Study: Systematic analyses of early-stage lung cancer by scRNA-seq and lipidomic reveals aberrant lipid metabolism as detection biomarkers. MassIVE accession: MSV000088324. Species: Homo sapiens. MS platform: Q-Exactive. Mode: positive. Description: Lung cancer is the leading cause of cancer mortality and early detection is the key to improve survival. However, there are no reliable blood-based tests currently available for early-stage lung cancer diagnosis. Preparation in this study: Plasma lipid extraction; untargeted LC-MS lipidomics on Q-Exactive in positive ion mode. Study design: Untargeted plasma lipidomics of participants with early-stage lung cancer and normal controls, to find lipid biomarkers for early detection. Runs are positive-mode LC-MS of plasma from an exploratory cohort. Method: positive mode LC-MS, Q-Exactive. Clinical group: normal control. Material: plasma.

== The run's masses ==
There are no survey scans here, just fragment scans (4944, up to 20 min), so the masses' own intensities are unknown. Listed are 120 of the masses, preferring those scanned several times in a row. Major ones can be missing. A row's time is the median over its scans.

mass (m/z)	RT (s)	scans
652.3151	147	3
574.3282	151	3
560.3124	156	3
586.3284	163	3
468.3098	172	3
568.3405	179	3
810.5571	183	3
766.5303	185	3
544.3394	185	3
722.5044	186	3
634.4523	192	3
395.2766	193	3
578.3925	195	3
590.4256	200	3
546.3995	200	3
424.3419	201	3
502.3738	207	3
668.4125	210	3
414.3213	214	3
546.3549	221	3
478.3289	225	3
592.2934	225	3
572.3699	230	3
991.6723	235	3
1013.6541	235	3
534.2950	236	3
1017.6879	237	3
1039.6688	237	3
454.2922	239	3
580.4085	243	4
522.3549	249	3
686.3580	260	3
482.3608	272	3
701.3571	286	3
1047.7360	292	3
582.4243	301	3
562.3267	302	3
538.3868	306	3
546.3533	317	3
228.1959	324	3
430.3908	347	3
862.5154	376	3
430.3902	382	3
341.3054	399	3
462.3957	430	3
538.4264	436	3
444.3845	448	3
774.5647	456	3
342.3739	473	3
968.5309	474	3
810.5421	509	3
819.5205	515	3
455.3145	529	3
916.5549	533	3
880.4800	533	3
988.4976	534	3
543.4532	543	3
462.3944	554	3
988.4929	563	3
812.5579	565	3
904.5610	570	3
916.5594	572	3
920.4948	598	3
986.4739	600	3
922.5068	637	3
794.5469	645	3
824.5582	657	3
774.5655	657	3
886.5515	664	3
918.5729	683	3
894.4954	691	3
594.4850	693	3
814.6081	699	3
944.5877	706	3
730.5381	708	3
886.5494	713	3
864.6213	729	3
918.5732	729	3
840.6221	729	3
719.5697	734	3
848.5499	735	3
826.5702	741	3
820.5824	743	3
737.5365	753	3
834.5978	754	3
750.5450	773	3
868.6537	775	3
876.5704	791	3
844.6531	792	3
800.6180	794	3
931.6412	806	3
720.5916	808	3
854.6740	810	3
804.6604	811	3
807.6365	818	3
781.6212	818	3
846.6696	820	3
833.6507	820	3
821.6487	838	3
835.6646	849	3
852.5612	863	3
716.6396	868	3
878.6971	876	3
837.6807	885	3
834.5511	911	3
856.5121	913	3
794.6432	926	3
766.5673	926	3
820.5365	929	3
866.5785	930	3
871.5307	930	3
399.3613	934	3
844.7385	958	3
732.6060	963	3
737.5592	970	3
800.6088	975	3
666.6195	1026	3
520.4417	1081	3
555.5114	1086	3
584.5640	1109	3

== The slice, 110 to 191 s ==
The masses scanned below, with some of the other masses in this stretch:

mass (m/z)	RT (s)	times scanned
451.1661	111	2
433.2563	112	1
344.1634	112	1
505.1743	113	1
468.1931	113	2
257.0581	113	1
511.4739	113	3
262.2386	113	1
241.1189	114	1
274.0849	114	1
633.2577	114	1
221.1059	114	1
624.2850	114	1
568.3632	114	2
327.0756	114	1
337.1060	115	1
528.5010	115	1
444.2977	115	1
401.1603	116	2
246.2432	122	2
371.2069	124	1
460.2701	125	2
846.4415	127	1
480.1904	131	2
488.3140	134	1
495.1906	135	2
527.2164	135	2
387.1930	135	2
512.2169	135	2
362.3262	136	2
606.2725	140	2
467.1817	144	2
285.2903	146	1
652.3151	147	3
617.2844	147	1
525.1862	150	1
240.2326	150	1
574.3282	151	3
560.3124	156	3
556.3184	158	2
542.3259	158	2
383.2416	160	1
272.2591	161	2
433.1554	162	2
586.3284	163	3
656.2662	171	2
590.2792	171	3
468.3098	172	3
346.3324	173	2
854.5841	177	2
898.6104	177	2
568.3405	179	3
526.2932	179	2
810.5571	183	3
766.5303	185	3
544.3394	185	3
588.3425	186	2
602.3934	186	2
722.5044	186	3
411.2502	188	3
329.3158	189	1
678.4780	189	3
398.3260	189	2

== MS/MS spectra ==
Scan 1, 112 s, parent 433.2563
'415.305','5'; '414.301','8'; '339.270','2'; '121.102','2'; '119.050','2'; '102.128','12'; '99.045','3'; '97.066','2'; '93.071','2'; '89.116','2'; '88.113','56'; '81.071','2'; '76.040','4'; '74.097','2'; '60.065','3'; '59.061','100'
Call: Low-mass fragments fit 102.128 C6H16N+, 88.113 C5H14N+, 59.061 C2H7N2+.

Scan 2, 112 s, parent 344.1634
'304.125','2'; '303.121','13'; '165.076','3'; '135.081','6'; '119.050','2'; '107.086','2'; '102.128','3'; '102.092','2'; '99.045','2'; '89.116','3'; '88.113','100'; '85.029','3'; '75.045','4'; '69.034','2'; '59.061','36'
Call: Low-mass fragments fit 88.113 C5H14N+, 59.061 C2H7N2+. Tentative formulas, best first: C15H26N3O4S+, score 0.15.

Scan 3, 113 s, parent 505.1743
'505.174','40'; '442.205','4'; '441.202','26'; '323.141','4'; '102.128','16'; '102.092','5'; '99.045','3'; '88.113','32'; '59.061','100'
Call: Low-mass fragments fit 102.128 C6H16N+, 88.113 C5H14N+, 59.061 C2H7N2+.

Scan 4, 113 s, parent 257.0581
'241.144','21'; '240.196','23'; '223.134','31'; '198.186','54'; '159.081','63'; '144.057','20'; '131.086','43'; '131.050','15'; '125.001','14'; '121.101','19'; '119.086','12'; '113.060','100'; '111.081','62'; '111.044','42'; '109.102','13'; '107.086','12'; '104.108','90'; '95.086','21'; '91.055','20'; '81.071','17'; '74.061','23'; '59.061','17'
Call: Losses from the precursor: H3PO4 to 159.081. Low-mass fragments fit 119.086 C9H11+, 109.102 C8H13+, 107.086 C8H11+, 95.086 C7H11+, 91.055 C7H7+, 81.071 C6H9+, 74.061 C3H8NO+, 59.061 C2H7N2+.

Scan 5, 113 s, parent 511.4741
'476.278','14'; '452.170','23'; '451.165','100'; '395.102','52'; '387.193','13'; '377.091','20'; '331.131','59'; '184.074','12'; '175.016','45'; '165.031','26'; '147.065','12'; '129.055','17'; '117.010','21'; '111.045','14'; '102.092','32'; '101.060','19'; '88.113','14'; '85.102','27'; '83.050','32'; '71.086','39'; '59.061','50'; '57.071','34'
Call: Tentative composition C32H63O4+. Some main peaks are unassigned, so the spectrum may be mixed.

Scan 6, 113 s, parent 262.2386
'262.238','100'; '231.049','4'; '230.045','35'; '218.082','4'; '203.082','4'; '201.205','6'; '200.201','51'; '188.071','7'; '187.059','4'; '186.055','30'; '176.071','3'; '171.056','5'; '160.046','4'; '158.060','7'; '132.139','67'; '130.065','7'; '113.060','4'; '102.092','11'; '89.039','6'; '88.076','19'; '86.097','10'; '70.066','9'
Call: [M+H]+ of C14H31NO3; best candidate, uncertain: 2-[2-(2-hydroxyethoxy)ethyl-octylamino]ethanol, CCCCCCCCN(CCO)CCOCCO.
Candidates for C14H31NO3 [M+H]+, with the chance of each:
  2-[2-(2-hydroxyethoxy)ethyl-octylamino]ethanol, CCCCCCCCN(CCO)CCOCCO, p=51%
  not listed, p=49%
Assigned peaks:
  m/z 70.066 C4H8N+
  m/z 86.097 C5H12N+
  m/z 88.076 C4H10NO+
  m/z 102.092 C5H12NO+
  m/z 113.060 C6H9O2+
  m/z 132.139 C7H18NO+
  m/z 200.201 C12H26NO+ loss of C2H6O2
  m/z 262.238 C14H32NO3+ (precursor)

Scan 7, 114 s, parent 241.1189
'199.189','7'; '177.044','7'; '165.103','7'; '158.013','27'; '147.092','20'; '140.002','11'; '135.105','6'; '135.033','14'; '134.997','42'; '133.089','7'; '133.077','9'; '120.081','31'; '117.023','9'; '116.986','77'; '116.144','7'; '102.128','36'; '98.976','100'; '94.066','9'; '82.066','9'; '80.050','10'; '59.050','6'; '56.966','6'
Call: Reads as calcium adduct ion (CaC5H21N4O4+).

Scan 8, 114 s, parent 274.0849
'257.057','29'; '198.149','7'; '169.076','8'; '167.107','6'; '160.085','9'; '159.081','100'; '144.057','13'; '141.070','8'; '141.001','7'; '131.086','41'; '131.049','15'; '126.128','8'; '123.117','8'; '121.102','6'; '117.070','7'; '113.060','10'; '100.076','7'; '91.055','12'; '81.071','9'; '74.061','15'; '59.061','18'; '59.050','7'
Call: Tentative formulas, best first: C10H16N3O4S+, score 0.68. The first would be C10H15N3O4S as [M+H]+. Assuming C10H16N3O4S+: fragments: 144.057 C8H6N3+, 141.001 C6H5O2S+, 131.049 C9H7O+, 126.128 C8H16N+, 123.117 C9H15+, 121.102 C9H13+, 117.070 C9H9+, 113.060 C6H9O2+, 100.076 C5H10NO+, 91.055 C7H7+, 81.071 C6H9+, 74.061 C3H8NO+, 59.061 C2H7N2+, 59.050 C3H7O+.

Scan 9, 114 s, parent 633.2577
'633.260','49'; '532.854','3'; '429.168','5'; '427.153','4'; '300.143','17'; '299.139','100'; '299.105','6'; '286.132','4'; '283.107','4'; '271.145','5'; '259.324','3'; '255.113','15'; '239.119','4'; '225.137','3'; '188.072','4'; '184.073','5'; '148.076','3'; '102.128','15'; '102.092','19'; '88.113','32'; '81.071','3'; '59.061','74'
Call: Low-mass fragments fit 102.128 C6H16N+, 88.113 C5H14N+, 59.061 C2H7N2+.

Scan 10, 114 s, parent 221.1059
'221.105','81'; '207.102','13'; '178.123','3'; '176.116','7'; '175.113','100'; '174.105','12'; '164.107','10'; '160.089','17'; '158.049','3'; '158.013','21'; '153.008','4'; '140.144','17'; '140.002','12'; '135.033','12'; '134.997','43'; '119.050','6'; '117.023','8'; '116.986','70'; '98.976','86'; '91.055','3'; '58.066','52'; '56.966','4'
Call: Low-mass fragments fit 140.144 C9H18N+, 58.066 C3H8N+.

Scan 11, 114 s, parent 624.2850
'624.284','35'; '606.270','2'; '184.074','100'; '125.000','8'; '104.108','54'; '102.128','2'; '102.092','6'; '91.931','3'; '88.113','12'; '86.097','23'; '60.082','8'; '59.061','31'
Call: Low-mass fragments fit 104.108 C5H14NO+, 88.113 C5H14N+, 86.097 C5H12N+, 60.082 C3H10N+, 59.061 C2H7N2+.

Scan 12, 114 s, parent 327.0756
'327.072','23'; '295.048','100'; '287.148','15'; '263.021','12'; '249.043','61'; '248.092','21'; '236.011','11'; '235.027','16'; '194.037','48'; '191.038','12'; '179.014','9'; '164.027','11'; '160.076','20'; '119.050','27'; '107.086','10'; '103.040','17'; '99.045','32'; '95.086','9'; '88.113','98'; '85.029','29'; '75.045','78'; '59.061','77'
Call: Likely formula C14H15ClN2O5 ([M+H]+, ion C14H16ClN2O5+). This scan alone may not settle the call.
Assigned peaks:
  m/z 59.061 C2H7N2+
  m/z 75.045 C3H7O2+
  m/z 85.029 C4H5O2+
  m/z 95.086 C7H11+
  m/z 99.045 C5H7O2+
  m/z 103.040 C4H7O3+
  m/z 107.086 C8H11+
  m/z 119.050 C8H7O+
  m/z 160.076 C10H10NO+
  m/z 164.027 C9H7ClN+
  m/z 191.038 C10H8ClN2+
  m/z 194.037 C10H9ClNO+
  m/z 235.027 C11H8ClN2O2+ loss of C3H8O3
  m/z 236.011 C11H7ClNO3+ loss of C3H9NO2
  m/z 248.092 C13H14NO4+ loss of CH2ClNO
  m/z 249.043 C12H10ClN2O2+ loss of C2H6O3
  m/z 263.021 C12H8ClN2O3+
  m/z 295.048 C13H12ClN2O4+ loss of CH4O

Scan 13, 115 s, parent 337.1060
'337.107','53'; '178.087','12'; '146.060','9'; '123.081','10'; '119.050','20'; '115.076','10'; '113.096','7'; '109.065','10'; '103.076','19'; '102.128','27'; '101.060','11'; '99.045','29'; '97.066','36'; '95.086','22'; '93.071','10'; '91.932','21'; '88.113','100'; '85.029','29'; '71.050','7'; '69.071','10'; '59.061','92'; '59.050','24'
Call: Tentative composition C18H18NaO5+. The call may need more than this one scan.

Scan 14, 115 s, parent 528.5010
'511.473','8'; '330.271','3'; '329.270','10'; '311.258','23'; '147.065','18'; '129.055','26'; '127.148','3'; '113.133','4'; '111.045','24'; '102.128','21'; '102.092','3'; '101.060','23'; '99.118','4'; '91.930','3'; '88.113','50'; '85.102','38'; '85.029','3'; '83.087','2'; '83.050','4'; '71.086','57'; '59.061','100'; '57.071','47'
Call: The ion is C32H66NO4+.
Assigned peaks:
  m/z 57.071 C4H9+
  m/z 71.086 C5H11+
  m/z 85.102 C6H13+
  m/z 99.118 C7H15+
  m/z 101.060 C5H9O2+
  m/z 111.045 C6H7O2+
  m/z 113.133 C8H17+
  m/z 129.055 C6H9O3+
  m/z 147.065 C6H11O4+
  m/z 329.270 C19H37O4+
  m/z 511.473 C32H63O4+ loss of NH3

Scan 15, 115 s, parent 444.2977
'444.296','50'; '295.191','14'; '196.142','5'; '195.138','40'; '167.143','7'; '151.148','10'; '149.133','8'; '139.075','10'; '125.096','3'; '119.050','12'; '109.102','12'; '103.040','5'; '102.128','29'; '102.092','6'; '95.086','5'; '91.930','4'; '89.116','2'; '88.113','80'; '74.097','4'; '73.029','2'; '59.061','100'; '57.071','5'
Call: Low-mass fragments fit 149.133 C11H17+, 109.102 C8H13+, 102.128 C6H16N+, 95.086 C7H11+, 88.113 C5H14N+, 59.061 C2H7N2+.

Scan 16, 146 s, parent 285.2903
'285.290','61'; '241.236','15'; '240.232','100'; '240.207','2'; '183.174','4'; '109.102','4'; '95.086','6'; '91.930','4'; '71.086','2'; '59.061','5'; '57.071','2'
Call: [M+H]+ of C17H36N2O; probably N-[3-(Dimethylamino)propyl]dodecanamide, CCCCCCCCCCCC(=O)NCCCN(C)C or a near isomer. Class: Fatty Acyls.
Assigned peaks:
  m/z 59.061 C2H7N2+
  m/z 95.086 C7H11+
  m/z 109.102 C8H13+
  m/z 183.174 C12H23O+
  m/z 240.232 C15H30NO+ loss of C2H7N
  m/z 285.290 C17H37N2O+ (precursor)

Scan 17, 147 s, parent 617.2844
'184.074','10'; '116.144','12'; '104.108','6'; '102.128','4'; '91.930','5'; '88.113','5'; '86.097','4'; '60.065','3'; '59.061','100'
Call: Low-mass fragments fit 116.144 C7H18N+, 104.108 C5H14NO+, 88.113 C5H14N+, 59.061 C2H7N2+.

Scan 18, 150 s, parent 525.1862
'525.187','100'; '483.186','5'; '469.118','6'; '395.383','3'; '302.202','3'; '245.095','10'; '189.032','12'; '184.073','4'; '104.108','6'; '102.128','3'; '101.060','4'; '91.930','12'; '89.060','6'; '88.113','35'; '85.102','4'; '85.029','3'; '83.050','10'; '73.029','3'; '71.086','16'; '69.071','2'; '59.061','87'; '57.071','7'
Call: Low-mass fragments fit 104.108 C5H14NO+, 89.060 C4H9O2+, 88.113 C5H14N+, 71.086 C5H11+, 59.061 C2H7N2+, 57.071 C4H9+.

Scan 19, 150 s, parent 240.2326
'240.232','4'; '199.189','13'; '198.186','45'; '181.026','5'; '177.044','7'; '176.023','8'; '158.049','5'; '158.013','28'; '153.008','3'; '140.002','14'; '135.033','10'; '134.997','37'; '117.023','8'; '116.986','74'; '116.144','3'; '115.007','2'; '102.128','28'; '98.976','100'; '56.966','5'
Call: Tentative composition C15H30NO+. Some main peaks are unassigned, so the spectrum may be mixed.

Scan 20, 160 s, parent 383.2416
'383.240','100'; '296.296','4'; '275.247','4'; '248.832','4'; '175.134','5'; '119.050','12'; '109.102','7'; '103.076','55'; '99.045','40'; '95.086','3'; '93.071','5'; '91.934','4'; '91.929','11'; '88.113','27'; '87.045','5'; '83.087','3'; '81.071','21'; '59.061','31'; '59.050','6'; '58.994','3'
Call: Low-mass fragments fit 109.102 C8H13+, 95.086 C7H11+, 93.071 C7H9+, 88.113 C5H14N+, 87.045 C4H7O2+, 83.087 C6H11+, 81.071 C6H9+, 59.061 C2H7N2+, 59.050 C3H7O+.

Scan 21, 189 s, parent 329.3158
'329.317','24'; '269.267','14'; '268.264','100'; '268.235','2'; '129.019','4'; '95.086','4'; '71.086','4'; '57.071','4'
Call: [M+H]+ of C19H40N2O2; probably N,N-dimethyl-3-(tetradecanoylamino)propan-1-amine oxide, CCCCCCCCCCCCCC(=O)NCCC[N+](C)(C)[O-] or a near isomer. Class: Fatty Acyls.
Assigned peaks:
  m/z 57.071 C4H9+
  m/z 71.086 C5H11+
  m/z 268.264 C17H34NO+ loss of C2H7NO
  m/z 329.317 C19H41N2O2+ (precursor)

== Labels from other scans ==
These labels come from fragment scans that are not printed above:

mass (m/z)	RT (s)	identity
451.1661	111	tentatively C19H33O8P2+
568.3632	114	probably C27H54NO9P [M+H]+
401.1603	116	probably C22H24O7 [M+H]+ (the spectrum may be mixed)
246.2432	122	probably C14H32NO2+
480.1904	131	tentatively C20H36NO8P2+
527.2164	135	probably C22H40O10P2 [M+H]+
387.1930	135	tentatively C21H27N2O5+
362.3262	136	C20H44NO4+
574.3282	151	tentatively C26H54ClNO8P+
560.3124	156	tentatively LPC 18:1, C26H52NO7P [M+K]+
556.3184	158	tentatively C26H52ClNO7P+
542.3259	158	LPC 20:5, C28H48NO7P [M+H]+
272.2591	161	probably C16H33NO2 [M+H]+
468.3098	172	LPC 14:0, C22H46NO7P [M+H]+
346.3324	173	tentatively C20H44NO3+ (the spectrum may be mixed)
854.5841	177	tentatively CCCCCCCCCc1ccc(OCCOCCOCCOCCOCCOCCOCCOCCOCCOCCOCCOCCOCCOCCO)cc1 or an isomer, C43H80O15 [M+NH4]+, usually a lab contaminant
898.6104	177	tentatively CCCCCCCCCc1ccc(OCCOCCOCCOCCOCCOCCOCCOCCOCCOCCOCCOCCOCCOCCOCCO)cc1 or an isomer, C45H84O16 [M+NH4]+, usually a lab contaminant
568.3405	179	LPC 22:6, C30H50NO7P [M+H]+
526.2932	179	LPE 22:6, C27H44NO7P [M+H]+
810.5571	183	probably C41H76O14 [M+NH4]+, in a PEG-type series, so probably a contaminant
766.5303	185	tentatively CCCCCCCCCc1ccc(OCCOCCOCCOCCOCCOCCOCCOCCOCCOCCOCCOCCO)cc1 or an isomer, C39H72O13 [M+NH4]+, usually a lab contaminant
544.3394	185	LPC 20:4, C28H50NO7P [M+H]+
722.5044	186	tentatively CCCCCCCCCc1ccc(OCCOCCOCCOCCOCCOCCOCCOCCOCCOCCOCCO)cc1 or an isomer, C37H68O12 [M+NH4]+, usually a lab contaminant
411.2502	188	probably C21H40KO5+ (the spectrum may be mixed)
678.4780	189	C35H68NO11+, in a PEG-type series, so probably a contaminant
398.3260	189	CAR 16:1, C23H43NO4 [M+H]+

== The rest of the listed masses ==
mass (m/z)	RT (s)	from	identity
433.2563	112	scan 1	no label
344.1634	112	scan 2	no label
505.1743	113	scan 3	no label
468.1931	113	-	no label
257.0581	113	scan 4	no label
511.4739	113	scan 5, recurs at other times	tentatively C32H63O4+ (the spectrum may be mixed) (perhaps background, or a peak's tail)
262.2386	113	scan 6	tentatively 2-[2-(2-hydroxyethoxy)ethyl-octylamino]ethanol, C14H31NO3 [M+H]+, usually a lab contaminant
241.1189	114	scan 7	probably a calcium adduct ion
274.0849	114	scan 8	no label
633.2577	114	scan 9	no label
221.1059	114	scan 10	no label
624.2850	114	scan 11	no label
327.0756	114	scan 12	probably C14H15ClN2O5 [M+H]+
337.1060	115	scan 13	tentatively C18H18NaO5+
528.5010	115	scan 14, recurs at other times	C32H66NO4+ (perhaps background, or a peak's tail)
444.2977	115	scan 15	no label
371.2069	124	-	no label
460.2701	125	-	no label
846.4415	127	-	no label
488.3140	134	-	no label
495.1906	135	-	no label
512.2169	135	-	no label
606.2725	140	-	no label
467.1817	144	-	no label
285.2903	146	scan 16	likely N-[3-(Dimethylamino)propyl]dodecanamide or an isomer, C17H36N2O [M+H]+, usually a lab contaminant
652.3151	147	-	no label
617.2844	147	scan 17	no label
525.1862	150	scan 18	no label
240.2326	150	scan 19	tentatively C15H30NO+ (the spectrum may be mixed)
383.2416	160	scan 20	no label
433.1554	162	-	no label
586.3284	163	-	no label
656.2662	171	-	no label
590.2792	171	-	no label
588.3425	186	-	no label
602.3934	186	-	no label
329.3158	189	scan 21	likely N,N-dimethyl-3-(tetradecanoylamino)propan-1-amine oxide or an isomer, C19H40N2O2 [M+H]+, usually a lab contaminant